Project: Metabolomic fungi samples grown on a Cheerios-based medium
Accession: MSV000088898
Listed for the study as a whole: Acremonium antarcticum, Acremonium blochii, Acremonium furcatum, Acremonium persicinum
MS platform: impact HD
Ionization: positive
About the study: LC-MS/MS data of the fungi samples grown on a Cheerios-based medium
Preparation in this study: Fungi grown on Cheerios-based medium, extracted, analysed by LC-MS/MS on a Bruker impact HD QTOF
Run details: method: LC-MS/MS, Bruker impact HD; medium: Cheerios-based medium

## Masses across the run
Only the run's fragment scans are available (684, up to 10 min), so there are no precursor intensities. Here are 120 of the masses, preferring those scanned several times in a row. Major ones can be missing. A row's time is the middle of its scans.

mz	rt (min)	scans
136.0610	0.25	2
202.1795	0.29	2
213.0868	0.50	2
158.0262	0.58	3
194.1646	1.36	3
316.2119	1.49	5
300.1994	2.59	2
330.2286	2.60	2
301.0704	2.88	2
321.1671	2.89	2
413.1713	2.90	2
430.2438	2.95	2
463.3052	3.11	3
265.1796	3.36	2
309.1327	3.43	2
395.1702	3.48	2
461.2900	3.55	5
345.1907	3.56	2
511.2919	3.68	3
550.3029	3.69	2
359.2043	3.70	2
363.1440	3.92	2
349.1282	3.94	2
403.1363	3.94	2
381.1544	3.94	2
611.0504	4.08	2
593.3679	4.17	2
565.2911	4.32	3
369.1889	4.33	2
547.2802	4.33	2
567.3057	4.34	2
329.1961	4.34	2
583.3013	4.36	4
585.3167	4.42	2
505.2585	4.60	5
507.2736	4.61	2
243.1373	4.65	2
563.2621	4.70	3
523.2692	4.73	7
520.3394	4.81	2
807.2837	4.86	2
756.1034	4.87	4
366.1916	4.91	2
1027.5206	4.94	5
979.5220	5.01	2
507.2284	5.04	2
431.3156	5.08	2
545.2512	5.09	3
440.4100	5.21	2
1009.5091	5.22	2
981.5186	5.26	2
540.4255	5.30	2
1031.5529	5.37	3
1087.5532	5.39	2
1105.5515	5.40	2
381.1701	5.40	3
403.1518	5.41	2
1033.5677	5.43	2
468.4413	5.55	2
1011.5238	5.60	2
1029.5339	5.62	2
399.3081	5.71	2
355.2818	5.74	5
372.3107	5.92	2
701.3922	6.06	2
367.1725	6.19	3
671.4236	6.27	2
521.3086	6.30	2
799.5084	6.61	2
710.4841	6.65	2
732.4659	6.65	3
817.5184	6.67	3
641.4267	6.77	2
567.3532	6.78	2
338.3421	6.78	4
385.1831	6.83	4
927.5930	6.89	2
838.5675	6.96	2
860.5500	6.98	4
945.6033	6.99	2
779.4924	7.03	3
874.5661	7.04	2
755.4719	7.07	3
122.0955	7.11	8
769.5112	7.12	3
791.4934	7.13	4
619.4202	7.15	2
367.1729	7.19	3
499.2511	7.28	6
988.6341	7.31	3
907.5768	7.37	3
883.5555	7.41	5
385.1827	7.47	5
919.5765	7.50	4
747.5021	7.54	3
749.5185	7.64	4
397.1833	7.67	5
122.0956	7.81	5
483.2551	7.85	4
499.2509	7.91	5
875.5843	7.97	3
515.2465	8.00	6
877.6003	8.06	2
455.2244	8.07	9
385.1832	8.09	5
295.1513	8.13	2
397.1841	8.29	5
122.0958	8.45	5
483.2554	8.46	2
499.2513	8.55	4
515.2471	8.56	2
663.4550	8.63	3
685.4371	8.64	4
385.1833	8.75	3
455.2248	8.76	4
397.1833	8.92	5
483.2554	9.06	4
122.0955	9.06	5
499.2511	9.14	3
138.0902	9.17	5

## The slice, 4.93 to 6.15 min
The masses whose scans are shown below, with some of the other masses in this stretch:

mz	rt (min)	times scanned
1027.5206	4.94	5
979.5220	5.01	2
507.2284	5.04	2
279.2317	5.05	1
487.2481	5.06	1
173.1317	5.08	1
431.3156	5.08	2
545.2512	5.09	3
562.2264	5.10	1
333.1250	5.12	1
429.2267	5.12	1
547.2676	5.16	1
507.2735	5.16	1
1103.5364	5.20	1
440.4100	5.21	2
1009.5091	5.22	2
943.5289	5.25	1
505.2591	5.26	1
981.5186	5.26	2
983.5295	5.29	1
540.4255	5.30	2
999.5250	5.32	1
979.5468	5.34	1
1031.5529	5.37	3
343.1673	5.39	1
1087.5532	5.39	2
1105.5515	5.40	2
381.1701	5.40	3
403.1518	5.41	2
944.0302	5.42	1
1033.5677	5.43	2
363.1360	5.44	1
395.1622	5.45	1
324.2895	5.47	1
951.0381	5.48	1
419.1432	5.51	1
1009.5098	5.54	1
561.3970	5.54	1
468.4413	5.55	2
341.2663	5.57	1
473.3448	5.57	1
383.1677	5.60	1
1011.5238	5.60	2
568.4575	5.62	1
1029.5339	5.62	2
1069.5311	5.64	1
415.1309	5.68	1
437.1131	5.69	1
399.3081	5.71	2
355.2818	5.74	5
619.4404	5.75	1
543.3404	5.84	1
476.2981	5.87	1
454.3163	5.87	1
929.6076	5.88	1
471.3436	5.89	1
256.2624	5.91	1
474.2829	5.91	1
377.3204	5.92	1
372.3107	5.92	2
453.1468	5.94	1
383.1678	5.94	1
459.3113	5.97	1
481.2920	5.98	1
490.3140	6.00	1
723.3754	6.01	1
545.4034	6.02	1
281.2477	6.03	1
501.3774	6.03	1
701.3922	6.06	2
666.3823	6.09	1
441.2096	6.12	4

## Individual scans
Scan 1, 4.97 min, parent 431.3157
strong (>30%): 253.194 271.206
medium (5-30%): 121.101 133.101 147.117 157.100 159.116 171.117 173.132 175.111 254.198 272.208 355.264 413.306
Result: C27H43O4+; most likely C27H42O4 as [M+H]+. No structure assigned.

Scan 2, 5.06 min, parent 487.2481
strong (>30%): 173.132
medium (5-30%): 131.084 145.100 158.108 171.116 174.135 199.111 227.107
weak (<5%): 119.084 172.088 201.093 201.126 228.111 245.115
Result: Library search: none. No formula scored well. Small ions: 173.132 C13H17+, 171.116 C13H15+.

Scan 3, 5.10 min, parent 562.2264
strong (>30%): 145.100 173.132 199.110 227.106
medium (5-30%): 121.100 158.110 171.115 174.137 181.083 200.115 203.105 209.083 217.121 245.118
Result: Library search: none. No formula scored well. Small ions: 173.132 C13H17+, 145.100 C11H13+.

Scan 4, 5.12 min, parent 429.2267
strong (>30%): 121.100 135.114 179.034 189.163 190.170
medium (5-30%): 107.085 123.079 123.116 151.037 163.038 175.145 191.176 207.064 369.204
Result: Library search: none. No formula scored well. Precursor loses C2H4O2 to 369.204. Small ions: 107.085 C8H11+.

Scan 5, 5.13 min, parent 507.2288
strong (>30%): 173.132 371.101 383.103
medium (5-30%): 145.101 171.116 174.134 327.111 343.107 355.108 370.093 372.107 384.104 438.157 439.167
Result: [M+H]+ of C32H30N2O4; best candidate, uncertain: Asperphenamate, O=C(NC(COC(=O)C(Cc1ccccc1)NC(=O)c1ccccc1)Cc1ccccc1)c1ccccc1. This scan alone may not settle the call.
Ranked candidates for C32H30N2O4 [M+H]+:
- Asperphenamate, O=C(NC(COC(=O)C(Cc1ccccc1)NC(=O)c1ccccc1)Cc1ccccc1)c1ccccc1, p=0.64
- something else, p=0.36
Fragment ions:
- 145.101 C11H13+
- 171.116 C13H15+
- 173.132 C13H17+
- 327.111 C21H15N2O2+
- 343.107 C21H15N2O3+
- 371.101 C22H15N2O4+

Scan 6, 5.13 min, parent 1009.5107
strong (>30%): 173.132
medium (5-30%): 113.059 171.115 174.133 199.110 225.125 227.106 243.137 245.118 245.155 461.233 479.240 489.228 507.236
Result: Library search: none. No formula scored well. Small ions: 173.132 C13H17+, 113.059 C6H9O2+.

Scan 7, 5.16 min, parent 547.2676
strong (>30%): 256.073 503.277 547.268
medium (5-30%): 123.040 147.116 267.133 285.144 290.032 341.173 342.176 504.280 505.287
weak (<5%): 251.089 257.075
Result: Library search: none. No formula scored well. Precursor loses CO2 to 503.277. Small ions: 147.116 C11H15+.

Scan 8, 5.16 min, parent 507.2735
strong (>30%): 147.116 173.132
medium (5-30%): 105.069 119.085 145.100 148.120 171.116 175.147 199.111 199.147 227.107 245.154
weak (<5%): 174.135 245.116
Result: Ion formula probably C31H39O6+.
Fragment ions:
- 105.069 C8H9+
- 119.085 C9H11+
- 145.100 C11H13+
- 147.116 C11H15+
- 171.116 C13H15+
- 173.132 C13H17+
- 175.147 C13H19+
- 199.111 C14H15O+
- 199.147 C15H19+
- 227.107 C15H15O2+
- 245.116 C15H17O3+

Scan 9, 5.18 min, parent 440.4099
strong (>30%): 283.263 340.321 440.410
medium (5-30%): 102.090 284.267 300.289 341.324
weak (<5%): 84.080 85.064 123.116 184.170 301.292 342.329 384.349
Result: Ion formula probably C27H54NO3+. This scan alone may not settle the call.

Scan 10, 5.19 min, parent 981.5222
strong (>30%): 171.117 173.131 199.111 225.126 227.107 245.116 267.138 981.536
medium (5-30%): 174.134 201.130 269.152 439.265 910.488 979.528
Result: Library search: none. No formula scored well. Small ions: 173.131 C13H17+, 171.117 C13H15+.

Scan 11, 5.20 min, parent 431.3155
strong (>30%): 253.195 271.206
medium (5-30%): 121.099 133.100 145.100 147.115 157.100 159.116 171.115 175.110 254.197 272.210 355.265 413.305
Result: C27H43O4+; most likely C27H42O4 as [M+H]+. No structure assigned.
Fragment ions:
- 133.100 C10H13+
- 145.100 C11H13+
- 147.115 C11H15+
- 157.100 C12H13+
- 159.116 C12H15+
- 171.115 C13H15+
- 175.110 C12H15O+
- 253.195 C19H25+
- 413.305 C27H41O3+ (H2O lost)

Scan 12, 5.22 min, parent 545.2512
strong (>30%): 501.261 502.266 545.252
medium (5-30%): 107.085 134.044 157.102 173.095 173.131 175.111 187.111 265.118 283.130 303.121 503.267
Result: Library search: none. No formula scored well. Small ions: 173.131 C13H17+, 107.085 C8H11+.

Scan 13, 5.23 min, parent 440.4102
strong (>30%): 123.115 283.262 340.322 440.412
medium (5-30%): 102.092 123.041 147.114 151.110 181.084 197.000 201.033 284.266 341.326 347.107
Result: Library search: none. No formula scored well.

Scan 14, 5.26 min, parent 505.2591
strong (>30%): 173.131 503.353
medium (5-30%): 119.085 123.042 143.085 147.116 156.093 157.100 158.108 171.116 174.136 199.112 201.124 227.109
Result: Ion formula probably C31H37O6+.
Fragment ions:
- 119.085 C9H11+
- 143.085 C11H11+
- 147.116 C11H15+
- 157.100 C12H13+
- 171.116 C13H15+
- 173.131 C13H17+

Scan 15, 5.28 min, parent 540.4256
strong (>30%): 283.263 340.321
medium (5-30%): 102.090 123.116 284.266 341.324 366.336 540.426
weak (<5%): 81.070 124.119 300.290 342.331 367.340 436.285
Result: The ion is C31H58NO6+.

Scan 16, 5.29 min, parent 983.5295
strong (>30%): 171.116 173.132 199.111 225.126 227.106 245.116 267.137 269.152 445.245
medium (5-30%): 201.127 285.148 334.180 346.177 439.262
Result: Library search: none. No formula scored well. Small ions: 173.132 C13H17+, 171.116 C13H15+.

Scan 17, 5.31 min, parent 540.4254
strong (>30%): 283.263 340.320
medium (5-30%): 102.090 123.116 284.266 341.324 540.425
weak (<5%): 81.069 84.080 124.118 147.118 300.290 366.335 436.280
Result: C31H58NO6+; most likely C31H57NO6 as [M+H]+. No structure assigned.
Ranked candidates for C31H57NO6 [M+H]+:
- CCCCCCCCCCCCCCCC(=O)OCCN1C(C)(C)CC(OC(=O)CCC(=O)O)CC1(C)C (in silico), p=0.23
- something else, p=0.77
Fragment ions:
- 81.069 C6H9+
- 102.090 C5H12NO+
- 123.116 C9H15+
- 340.320 C21H42NO2+
- 366.335 C23H44NO2+
- 540.425 precursor

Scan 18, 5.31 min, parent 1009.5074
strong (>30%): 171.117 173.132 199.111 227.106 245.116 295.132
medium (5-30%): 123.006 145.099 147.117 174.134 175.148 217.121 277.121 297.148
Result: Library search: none. No formula scored well. Small ions: 173.132 C13H17+, 171.117 C13H15+, 147.117 C11H15+.

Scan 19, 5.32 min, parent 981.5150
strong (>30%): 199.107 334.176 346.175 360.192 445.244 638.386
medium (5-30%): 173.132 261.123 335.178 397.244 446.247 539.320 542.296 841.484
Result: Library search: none. No formula scored well. Small ions: 173.132 C13H17+.

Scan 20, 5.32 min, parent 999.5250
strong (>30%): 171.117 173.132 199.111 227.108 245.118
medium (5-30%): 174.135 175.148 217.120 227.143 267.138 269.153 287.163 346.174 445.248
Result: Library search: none. No formula scored well. Small ions: 173.132 C13H17+.

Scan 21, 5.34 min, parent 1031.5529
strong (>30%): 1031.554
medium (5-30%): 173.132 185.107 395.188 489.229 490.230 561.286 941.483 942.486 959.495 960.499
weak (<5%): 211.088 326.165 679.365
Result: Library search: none. No formula scored well. Small ions: 173.132 C13H17+.

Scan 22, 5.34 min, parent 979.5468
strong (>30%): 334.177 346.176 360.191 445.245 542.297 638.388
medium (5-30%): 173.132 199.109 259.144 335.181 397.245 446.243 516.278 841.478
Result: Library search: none. No formula scored well. Small ions: 173.132 C13H17+.

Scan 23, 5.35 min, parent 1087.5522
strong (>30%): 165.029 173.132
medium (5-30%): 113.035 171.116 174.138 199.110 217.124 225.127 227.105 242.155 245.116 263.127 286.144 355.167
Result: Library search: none. No formula scored well. Small ions: 173.132 C13H17+, 171.116 C13H15+.

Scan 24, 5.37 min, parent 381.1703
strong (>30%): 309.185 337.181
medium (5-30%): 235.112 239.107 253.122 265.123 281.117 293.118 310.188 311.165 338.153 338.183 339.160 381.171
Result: Likely calcium adduct ion: CaC16H34O5Cl+.

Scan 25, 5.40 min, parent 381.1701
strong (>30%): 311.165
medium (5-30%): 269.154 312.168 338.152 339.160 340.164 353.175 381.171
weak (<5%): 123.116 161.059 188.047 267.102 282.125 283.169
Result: Ion formula probably C23H25O5+. This scan alone may not settle the call.

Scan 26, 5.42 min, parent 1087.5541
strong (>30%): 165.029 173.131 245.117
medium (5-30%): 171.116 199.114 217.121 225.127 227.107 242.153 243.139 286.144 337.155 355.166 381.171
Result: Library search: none. No formula scored well. Small ions: 173.131 C13H17+, 171.116 C13H15+.

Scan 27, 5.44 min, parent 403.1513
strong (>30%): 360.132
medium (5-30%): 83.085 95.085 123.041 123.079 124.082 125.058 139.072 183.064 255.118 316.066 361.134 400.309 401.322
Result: C23H24NaO5+; most likely C23H24O5 as [M+Na]+. No structure assigned. This ion alone may not settle the call.
Fragment ions:
- 83.085 C6H11+
- 95.085 C7H11+
- 125.058 C7H9O2+
- 139.072 C6H12NaO2+
- 183.064 C9H11O4+
- 360.132 C21H21NaO4+•

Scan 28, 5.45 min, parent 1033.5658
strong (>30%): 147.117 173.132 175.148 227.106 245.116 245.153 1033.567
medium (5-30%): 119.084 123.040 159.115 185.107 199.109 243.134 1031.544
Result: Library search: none. No formula scored well. Small ions: 173.132 C13H17+, 119.084 C9H11+.

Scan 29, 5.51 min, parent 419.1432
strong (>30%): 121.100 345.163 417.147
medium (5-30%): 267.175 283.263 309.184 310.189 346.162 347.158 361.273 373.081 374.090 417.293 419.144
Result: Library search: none. No formula scored well.

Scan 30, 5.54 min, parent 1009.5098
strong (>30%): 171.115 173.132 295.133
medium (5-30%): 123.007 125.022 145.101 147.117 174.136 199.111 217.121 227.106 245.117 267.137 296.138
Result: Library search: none. No formula scored well. Small ions: 173.132 C13H17+, 147.117 C11H15+, 145.101 C11H13+, 125.022 C6H5O3+.

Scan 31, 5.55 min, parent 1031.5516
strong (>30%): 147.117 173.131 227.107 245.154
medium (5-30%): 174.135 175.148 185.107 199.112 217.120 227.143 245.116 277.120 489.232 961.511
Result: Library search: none. No formula scored well.

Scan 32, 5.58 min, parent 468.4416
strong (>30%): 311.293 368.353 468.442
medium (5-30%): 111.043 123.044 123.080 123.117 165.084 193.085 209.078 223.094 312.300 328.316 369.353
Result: The ion is C29H58NO3+. This scan alone may not settle the call.

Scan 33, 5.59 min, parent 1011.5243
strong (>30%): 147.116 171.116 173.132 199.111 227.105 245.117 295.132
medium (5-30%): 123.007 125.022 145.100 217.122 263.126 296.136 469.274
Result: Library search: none. No formula scored well. Small ions: 173.132 C13H17+, 171.116 C13H15+, 147.116 C11H15+.

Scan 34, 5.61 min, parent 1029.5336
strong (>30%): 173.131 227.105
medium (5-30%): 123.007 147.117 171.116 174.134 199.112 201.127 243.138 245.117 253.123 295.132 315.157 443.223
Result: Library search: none. No formula scored well. Small ions: 171.116 C13H15+, 147.117 C11H15+.

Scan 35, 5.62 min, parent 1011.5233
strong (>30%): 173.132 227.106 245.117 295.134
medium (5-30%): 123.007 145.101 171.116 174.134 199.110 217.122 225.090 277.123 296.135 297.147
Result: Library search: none. No formula scored well. Small ions: 173.132 C13H17+, 171.116 C13H15+.

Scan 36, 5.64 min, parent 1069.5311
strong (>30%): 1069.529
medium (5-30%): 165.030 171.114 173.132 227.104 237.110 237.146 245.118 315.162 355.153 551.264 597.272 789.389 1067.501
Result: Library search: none. No formula scored well. Small ions: 173.132 C13H17+.

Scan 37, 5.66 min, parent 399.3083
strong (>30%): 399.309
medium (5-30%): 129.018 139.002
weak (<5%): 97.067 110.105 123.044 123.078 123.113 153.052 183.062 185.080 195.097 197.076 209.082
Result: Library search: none. No formula scored well. Small ions: 129.018 C5H5O4+.

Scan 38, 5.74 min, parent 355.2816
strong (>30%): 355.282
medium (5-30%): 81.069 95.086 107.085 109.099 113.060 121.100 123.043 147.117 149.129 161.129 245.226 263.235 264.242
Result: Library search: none. No formula scored well. Small ions: 107.085 C8H11+.

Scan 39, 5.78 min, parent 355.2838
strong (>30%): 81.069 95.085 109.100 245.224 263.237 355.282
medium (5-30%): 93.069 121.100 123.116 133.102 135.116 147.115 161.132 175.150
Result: C21H39O4+; most likely C21H38O4 as [M+H]+. No structure assigned.
Fragment ions:
- 81.069 C6H9+
- 93.069 C7H9+
- 95.085 C7H11+
- 109.100 C8H13+
- 123.116 C9H15+
- 135.116 C10H15+
- 161.132 C12H17+
- 245.224 C18H29+
- 355.282 precursor

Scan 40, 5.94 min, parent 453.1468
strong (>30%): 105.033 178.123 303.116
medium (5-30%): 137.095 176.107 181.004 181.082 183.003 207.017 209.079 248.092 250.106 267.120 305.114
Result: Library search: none. No formula scored well.

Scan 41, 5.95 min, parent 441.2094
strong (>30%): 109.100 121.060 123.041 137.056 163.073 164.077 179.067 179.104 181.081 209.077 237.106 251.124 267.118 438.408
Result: C20H34NaO9+; most likely C20H34O9 as [M+Na]+. No structure assigned. This scan alone may not settle the call.
Fragment ions:
- 109.100 C8H13+
- 137.056 C6H10NaO2+
- 163.073 C8H12NaO2+
- 179.067 C8H12NaO3+
- 179.104 C9H16NaO2+
- 209.077 C9H14NaO4+
- 251.124 C12H20NaO4+
- 267.118 C12H20NaO5+

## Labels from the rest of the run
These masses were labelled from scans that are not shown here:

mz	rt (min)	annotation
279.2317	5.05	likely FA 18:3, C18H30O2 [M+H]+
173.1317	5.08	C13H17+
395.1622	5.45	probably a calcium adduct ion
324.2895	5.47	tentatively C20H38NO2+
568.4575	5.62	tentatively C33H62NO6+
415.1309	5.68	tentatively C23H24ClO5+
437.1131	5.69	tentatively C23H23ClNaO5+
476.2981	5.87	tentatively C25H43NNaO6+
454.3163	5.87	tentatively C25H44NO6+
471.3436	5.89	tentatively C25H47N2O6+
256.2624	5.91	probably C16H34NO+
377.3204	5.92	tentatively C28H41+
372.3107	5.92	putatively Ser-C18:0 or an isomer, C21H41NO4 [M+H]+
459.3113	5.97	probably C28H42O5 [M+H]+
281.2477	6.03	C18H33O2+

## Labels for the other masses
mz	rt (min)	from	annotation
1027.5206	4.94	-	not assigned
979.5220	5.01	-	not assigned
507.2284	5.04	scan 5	tentatively Asperphenamate, C32H30N2O4 [M+H]+
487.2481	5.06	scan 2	not assigned
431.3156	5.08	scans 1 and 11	probably C27H42O4 [M+H]+
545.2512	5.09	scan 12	not assigned
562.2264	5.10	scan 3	not assigned
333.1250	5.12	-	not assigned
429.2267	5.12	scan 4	not assigned
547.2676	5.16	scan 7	not assigned
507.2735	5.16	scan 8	tentatively C31H39O6+
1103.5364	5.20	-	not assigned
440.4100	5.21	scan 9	tentatively C27H54NO3+
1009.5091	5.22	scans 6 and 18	not assigned
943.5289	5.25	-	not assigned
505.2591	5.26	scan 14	tentatively C31H37O6+
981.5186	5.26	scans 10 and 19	not assigned
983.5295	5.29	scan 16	not assigned
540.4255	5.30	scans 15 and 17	probably C31H57NO6 [M+H]+
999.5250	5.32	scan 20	not assigned
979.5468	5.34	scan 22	not assigned
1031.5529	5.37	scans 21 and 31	not assigned
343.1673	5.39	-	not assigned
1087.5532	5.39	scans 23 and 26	not assigned
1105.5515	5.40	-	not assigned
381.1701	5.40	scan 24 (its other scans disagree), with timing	probably [M+H]+ of the molecule that gives 403.1518 (C23H24O5)
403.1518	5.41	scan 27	probably C23H24O5 [M+Na]+
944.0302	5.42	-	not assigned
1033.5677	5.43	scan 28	not assigned
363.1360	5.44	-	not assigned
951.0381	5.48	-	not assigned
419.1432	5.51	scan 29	not assigned
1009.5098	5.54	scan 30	not assigned
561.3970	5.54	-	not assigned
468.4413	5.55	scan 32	probably C29H58NO3+
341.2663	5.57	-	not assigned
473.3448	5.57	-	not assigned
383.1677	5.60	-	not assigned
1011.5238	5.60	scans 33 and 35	not assigned
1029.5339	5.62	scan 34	not assigned
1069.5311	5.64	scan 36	not assigned
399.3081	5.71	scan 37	not assigned
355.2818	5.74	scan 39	probably C21H38O4 [M+H]+
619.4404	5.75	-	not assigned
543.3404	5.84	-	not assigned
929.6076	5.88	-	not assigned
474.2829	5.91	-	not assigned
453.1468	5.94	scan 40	not assigned
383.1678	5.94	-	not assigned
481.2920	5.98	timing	probably [M+Na]+ of the molecule that gives 459.3113 (C28H42O5)
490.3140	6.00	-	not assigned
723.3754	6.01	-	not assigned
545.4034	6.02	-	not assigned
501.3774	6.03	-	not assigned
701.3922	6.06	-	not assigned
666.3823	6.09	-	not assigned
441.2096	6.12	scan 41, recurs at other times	probably C20H34O9 [M+Na]+ (perhaps background, or a peak's tail)

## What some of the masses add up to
- At 5.41 min, 2 masses probably come from one molecule, C23H24O5: 403.1518 [M+Na]+ and 381.1701 [M+H]+.
- At 5.97 min, 2 masses probably come from one molecule, C28H42O5: 459.3113 [M+H]+ and 481.2920 [M+Na]+.